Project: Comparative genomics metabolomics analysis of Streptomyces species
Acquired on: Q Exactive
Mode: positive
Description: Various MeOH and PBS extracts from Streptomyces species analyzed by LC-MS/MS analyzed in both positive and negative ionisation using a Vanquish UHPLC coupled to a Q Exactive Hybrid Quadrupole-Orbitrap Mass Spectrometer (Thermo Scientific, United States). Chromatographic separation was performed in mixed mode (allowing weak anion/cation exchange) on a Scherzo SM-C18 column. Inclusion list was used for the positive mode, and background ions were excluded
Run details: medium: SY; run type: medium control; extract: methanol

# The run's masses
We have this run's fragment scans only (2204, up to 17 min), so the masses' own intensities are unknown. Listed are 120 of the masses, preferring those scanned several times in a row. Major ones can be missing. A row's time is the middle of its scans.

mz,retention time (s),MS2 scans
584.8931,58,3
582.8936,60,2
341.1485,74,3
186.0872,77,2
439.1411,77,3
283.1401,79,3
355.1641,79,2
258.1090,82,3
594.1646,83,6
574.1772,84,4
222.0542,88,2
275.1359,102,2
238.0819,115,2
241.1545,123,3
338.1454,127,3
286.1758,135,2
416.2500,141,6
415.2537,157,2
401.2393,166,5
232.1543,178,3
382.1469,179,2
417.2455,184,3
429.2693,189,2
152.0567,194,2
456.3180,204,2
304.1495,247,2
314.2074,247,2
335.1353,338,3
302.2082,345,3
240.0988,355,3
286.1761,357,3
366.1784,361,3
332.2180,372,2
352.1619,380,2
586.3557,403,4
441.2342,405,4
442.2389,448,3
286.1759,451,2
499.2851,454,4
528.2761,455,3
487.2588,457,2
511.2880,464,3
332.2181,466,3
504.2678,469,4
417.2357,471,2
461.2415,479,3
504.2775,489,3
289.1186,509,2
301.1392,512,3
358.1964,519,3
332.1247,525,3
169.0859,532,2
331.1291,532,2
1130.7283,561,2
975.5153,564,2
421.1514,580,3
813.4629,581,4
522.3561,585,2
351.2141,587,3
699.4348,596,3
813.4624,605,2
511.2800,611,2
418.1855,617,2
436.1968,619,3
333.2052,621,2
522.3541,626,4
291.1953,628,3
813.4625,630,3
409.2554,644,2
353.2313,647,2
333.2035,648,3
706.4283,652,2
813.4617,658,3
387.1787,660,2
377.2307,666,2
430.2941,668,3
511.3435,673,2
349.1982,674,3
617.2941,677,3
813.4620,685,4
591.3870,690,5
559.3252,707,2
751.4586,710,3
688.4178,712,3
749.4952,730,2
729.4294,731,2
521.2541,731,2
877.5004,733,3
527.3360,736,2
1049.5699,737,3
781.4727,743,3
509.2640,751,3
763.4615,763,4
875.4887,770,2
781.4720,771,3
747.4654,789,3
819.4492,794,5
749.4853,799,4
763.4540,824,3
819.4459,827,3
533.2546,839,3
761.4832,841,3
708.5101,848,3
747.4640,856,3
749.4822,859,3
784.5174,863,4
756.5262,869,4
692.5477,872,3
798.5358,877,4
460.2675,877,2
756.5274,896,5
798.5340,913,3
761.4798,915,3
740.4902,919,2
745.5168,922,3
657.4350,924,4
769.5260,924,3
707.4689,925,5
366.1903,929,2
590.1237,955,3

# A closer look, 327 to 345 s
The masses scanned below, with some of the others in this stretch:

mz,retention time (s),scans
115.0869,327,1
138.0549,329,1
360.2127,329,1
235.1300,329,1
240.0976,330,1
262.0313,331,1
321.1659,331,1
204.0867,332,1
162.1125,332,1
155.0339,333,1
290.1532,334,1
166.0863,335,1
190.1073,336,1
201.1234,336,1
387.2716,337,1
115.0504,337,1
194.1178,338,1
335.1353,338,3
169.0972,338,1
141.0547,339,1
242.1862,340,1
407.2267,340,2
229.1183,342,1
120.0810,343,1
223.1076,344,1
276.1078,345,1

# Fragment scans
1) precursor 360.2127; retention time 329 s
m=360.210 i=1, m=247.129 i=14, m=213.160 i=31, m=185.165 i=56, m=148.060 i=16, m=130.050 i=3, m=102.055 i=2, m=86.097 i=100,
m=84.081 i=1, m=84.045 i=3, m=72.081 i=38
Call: [M+H]+ of C16H29N3O6; a weak lead is Ile-Val-Glu, CCC(C)C(N)C(=O)NC(C(=O)NC(CCC(=O)O)C(=O)O)C(C)C or something close to it.
Chance of each structure for C16H29N3O6 [M+H]+: Ile-Val-Glu, CCC(C)C(N)C(=O)NC(C(=O)NC(CCC(=O)O)C(=O)O)C(C)C: 0.31; Leu-Val-Glu, CC(C)CC(N)C(=O)NC(C(=O)NC(CCC(=O)O)C(=O)O)C(C)C: 0.06; Val-Ile-Glu, CCC(C)C(NC(=O)C(N)C(C)C)C(=O)NC(CCC(=O)O)C(=O)O: 0.04; none of these: 0.59

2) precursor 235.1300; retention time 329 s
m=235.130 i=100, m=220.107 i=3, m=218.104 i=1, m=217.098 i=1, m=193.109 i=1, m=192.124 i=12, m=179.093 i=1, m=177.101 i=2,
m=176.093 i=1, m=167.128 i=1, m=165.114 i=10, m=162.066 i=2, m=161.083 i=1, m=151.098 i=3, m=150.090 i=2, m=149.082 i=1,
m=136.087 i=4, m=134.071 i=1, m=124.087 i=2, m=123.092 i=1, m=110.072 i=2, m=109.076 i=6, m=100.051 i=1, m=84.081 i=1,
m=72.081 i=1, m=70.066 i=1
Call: Mass differences fit NH3 to 218.104, HNCO to 192.124. C10H15N6O+; most likely C10H14N6O as [M+H]+. No structure assigned.

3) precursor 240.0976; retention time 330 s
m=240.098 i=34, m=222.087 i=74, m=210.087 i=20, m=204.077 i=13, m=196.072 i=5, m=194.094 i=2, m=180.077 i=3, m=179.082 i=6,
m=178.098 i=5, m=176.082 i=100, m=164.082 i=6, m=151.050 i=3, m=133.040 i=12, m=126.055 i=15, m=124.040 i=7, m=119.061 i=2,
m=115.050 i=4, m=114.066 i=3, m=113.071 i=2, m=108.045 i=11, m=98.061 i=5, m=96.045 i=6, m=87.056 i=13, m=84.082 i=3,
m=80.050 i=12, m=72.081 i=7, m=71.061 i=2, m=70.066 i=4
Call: Best ion formula, uncertain: C10H14N3O4+.

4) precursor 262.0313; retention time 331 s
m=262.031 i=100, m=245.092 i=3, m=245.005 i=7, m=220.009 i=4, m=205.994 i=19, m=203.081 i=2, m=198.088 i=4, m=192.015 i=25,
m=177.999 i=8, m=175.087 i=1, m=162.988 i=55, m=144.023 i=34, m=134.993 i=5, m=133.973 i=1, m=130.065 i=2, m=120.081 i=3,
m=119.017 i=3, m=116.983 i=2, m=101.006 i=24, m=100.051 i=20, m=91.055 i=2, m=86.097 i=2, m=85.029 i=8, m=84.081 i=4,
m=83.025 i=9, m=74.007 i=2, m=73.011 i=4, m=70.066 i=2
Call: Mass differences fit NH3 to 245.005. Best ion formula, uncertain: C8H12N3O3S2+.

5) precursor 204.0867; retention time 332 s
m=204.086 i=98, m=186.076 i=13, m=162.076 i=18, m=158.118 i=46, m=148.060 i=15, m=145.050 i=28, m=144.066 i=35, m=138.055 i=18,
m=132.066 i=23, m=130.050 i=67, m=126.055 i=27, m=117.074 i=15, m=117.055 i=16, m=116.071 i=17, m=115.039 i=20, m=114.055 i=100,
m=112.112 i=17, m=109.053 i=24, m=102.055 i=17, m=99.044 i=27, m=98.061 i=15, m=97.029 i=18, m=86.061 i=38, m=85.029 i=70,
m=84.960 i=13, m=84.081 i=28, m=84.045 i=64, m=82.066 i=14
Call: Mass differences fit H2O to 186.076, C2H2O to 162.076, C2H4O2 to 144.066. C8H14NO5+; most likely C8H13NO5 as [M+H]+. No structure assigned.
Chance of each structure for C8H13NO5 [M+H]+: 2-(propanoylamino)pentanedioic acid, CCC(=O)NC(CCC(=O)O)C(=O)O: 0.16; none of these: 0.84

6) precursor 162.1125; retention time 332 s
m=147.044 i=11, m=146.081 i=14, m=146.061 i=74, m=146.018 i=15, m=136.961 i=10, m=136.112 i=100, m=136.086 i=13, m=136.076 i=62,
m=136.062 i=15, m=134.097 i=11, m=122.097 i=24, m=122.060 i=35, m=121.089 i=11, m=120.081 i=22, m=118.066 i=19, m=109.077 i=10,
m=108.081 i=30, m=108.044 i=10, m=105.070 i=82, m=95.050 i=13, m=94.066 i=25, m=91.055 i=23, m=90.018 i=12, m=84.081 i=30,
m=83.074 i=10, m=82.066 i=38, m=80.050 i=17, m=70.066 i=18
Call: Mass differences fit 3 H2O to 108.081. Best ion formula, uncertain: C7H16NO3+. Much of the strong signal is not assigned to this ion.

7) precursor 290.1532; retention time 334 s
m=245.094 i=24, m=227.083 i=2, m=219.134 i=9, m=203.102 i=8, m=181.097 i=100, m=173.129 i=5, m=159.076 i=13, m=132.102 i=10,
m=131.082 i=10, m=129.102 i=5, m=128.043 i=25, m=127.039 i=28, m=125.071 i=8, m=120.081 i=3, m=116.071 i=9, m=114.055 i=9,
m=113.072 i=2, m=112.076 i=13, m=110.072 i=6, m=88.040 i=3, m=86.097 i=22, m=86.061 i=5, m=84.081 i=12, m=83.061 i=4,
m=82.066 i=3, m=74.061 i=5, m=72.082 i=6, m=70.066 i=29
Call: Low-mass fragments fit 159.076 C6H11N2O3+, 127.039 C6H7O3+, 112.076 C6H10NO+, 86.097 C5H12N+, 70.066 C4H8N+. Formula candidates: C12H24N3O3S+, score 0.34.

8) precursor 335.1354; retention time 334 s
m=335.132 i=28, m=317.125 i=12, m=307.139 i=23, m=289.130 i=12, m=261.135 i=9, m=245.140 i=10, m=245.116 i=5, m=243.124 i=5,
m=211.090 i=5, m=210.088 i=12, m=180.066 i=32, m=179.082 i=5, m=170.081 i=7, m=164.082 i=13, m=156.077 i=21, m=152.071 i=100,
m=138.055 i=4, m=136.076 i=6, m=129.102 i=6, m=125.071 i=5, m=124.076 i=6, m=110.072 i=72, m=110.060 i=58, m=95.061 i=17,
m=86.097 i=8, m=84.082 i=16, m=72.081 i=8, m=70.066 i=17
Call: The ion is C15H19N4O5+. Likely class: Carboxylic acids and derivatives.

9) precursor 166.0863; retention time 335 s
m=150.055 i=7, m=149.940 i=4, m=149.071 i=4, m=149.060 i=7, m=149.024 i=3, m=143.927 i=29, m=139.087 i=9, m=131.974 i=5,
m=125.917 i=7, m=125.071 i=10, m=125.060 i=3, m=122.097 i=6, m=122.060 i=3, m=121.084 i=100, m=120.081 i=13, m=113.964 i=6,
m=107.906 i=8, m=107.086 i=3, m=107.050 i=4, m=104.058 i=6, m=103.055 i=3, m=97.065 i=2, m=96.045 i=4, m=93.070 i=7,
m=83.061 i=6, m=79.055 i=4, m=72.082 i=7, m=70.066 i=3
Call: Mass differences fit CH2O2 to 120.081. C9H12NO2+; most likely C9H11NO2 as [M+H]+. No structure assigned. Much of the strong signal is not assigned to this ion.

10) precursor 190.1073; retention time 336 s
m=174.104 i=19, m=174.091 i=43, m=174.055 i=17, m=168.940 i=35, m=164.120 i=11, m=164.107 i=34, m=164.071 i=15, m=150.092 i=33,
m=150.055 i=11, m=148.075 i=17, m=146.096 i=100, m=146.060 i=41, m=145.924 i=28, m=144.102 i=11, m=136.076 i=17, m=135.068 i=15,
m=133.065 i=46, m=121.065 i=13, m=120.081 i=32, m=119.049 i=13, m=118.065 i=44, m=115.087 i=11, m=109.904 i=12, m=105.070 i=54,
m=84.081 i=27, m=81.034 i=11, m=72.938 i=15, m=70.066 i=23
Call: Mass differences fit CH2O2 to 144.102, 3 H2O to 136.076. Best ion formula, uncertain: C8H16NO4+. Much of the strong signal is not assigned to this ion.

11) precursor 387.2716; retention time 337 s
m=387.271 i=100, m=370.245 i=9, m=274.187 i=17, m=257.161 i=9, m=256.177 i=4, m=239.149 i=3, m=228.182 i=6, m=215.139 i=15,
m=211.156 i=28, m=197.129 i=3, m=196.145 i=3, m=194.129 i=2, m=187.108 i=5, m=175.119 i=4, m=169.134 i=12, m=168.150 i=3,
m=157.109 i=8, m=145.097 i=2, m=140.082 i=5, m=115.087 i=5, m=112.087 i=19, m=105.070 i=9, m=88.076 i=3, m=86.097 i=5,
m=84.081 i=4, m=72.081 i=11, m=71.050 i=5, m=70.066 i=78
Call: Mass differences fit NH3 to 370.245. C17H35N6O4+; most likely C17H34N6O4 as [M+H]+. No structure assigned.
Chance of each structure for C17H34N6O4 [M+H]+: Arg-Val-Ile, CCC(C)C(NC(=O)C(NC(=O)C(N)CCCN=C(N)N)C(C)C)C(=O)O: 0.17; Arg-Val-Leu, CC(C)CC(NC(=O)C(NC(=O)C(N)CCCN=C(N)N)C(C)C)C(=O)O: 0.09; none of these: 0.74

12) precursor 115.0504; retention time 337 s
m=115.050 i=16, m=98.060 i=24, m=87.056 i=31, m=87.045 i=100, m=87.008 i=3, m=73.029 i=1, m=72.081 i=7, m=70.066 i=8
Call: Mass differences fit CO to 87.056. C4H7N2O2+; most likely C4H6N2O2 as [M+H]+. No structure assigned.

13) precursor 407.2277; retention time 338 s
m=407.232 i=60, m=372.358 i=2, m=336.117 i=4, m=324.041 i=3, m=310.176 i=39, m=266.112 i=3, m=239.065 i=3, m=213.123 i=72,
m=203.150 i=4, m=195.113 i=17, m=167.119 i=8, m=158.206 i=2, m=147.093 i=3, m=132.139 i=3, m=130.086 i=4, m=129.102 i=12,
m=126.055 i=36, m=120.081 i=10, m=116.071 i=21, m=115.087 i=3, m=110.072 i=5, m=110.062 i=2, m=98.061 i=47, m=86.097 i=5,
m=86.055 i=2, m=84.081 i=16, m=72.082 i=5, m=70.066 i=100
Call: Low-mass fragments fit 126.055 C6H8NO2+, 116.071 C5H10NO2+, 98.061 C5H8NO+, 84.081 C5H10N+, 70.066 C4H8N+.

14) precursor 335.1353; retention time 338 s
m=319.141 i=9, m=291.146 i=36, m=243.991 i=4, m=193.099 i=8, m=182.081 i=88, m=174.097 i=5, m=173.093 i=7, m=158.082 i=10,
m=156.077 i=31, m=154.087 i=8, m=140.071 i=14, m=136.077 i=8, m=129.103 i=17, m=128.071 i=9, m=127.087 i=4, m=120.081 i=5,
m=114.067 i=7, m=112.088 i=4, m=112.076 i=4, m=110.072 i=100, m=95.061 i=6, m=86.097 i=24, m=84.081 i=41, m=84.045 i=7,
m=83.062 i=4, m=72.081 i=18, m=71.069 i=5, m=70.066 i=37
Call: Mass differences fit CO2 to 291.146. The ion is C15H19N4O5+. A better scan would help confirm this.

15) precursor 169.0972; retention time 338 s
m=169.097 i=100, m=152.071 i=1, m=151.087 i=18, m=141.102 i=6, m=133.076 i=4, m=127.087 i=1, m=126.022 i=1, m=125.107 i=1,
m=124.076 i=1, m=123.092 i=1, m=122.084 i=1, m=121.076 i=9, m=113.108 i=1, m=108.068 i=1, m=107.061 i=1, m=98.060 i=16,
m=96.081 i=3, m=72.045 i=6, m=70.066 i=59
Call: Mass differences fit H2O to 151.087, CO to 141.102. Tentatively Cyclo(-Ala-Pro), CC1N=C(O)C2CCCN2C1=O (C8H12N2O2, [M+H]+).
Chance of each structure for C8H12N2O2 [M+H]+: Cyclo(-Ala-Pro), CC1N=C(O)C2CCCN2C1=O: 0.70; none of these: 0.30

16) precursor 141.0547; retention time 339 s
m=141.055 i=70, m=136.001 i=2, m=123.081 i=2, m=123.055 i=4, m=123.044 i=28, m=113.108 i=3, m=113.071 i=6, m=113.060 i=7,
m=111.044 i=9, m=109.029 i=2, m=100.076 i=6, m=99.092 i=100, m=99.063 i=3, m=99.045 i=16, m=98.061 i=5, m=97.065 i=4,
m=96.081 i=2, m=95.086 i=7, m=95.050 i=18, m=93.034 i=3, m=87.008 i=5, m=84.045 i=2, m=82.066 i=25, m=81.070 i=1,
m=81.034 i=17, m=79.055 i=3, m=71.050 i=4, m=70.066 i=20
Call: Mass differences fit H2O to 123.044, C2H2O to 99.045, CH2O2 to 95.050, C2H4O2 to 81.034. Low-mass fragments fit 123.044 C7H7O2+, 111.044 C6H7O2+, 99.045 C5H7O2+, 95.050 C6H7O+, 81.034 C5H5O+.

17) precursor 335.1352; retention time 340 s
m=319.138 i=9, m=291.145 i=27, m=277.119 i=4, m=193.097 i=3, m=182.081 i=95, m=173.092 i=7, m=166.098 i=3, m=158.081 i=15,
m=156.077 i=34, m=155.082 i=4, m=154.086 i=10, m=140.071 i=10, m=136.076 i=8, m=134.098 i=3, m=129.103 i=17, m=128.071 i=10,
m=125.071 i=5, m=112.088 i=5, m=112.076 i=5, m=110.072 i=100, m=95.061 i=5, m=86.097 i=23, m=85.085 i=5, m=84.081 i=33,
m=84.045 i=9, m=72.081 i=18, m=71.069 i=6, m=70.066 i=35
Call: Mass differences fit CO2 to 291.145. The ion is C15H19N4O5+. Likely class: Carboxylic acids and derivatives. A better scan would help confirm this.

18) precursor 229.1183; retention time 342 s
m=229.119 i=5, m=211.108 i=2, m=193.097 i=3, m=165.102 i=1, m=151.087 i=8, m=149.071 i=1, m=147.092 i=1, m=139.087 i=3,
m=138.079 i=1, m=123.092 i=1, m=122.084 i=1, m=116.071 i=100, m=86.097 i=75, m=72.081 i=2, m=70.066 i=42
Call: C10H17N2O4+; most likely C10H16N2O4 as [M+H]+. No structure assigned.
Chance of each structure for C10H16N2O4 [M+H]+: Pyroglutamylvaline, CC(C)C(NC(=O)C1CCC(=O)N1)C(=O)O: 0.23; Hydroxyprolyl-Proline, O=C(O)C1CCCN1C(=O)C1CC(O)CN1: 0.03; CC(C)C(N)C(=O)N1C(=O)CCC1C(=O)O: 0.03; none of these: 0.71

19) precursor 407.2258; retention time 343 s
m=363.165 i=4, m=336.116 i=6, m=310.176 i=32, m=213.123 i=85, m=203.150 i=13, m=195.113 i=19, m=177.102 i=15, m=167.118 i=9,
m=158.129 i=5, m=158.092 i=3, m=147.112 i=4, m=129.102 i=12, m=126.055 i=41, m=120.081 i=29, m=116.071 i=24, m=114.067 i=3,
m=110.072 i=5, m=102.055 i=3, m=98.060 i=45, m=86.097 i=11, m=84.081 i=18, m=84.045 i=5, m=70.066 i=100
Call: Low-mass fragments fit 126.055 C6H8NO2+, 120.081 C8H10N+, 116.071 C5H10NO2+, 98.060 C5H8NO+, 70.066 C4H8N+.

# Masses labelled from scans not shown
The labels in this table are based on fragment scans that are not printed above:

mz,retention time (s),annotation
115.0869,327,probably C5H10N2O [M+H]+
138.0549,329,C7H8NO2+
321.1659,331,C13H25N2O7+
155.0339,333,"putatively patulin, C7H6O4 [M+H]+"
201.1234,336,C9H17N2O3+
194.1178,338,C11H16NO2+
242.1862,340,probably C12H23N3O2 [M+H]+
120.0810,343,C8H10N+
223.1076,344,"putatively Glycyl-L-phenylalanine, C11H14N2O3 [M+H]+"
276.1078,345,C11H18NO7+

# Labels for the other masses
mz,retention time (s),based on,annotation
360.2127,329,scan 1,"tentatively Ile-Val-Glu or an isomer, C16H29N3O6 [M+H]+"
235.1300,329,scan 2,probably C10H14N6O [M+H]+
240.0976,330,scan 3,tentatively C10H14N3O4+
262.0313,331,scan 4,tentatively C8H12N3O3S2+
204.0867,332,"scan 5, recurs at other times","probably C8H13NO5 [M+H]+ (perhaps background, or a peak's tail)"
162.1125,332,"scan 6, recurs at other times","tentatively C7H16NO3+ (the spectrum may be mixed) (perhaps background, or a peak's tail)"
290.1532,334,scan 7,unknown
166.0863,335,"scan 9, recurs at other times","probably C9H11NO2 [M+H]+ (the spectrum may be mixed) (perhaps background, or a peak's tail)"
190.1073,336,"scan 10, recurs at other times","tentatively C8H16NO4+ (the spectrum may be mixed) (perhaps background, or a peak's tail)"
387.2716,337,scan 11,probably C17H34N6O4 [M+H]+
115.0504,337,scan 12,probably C4H6N2O2 [M+H]+
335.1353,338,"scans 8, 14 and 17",C15H19N4O5+
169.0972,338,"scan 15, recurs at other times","tentatively Cyclo(-Ala-Pro), C8H12N2O2 [M+H]+ (perhaps background, or a peak's tail)"
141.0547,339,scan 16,unknown
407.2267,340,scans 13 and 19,unknown
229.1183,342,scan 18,probably C10H16N2O4 [M+H]+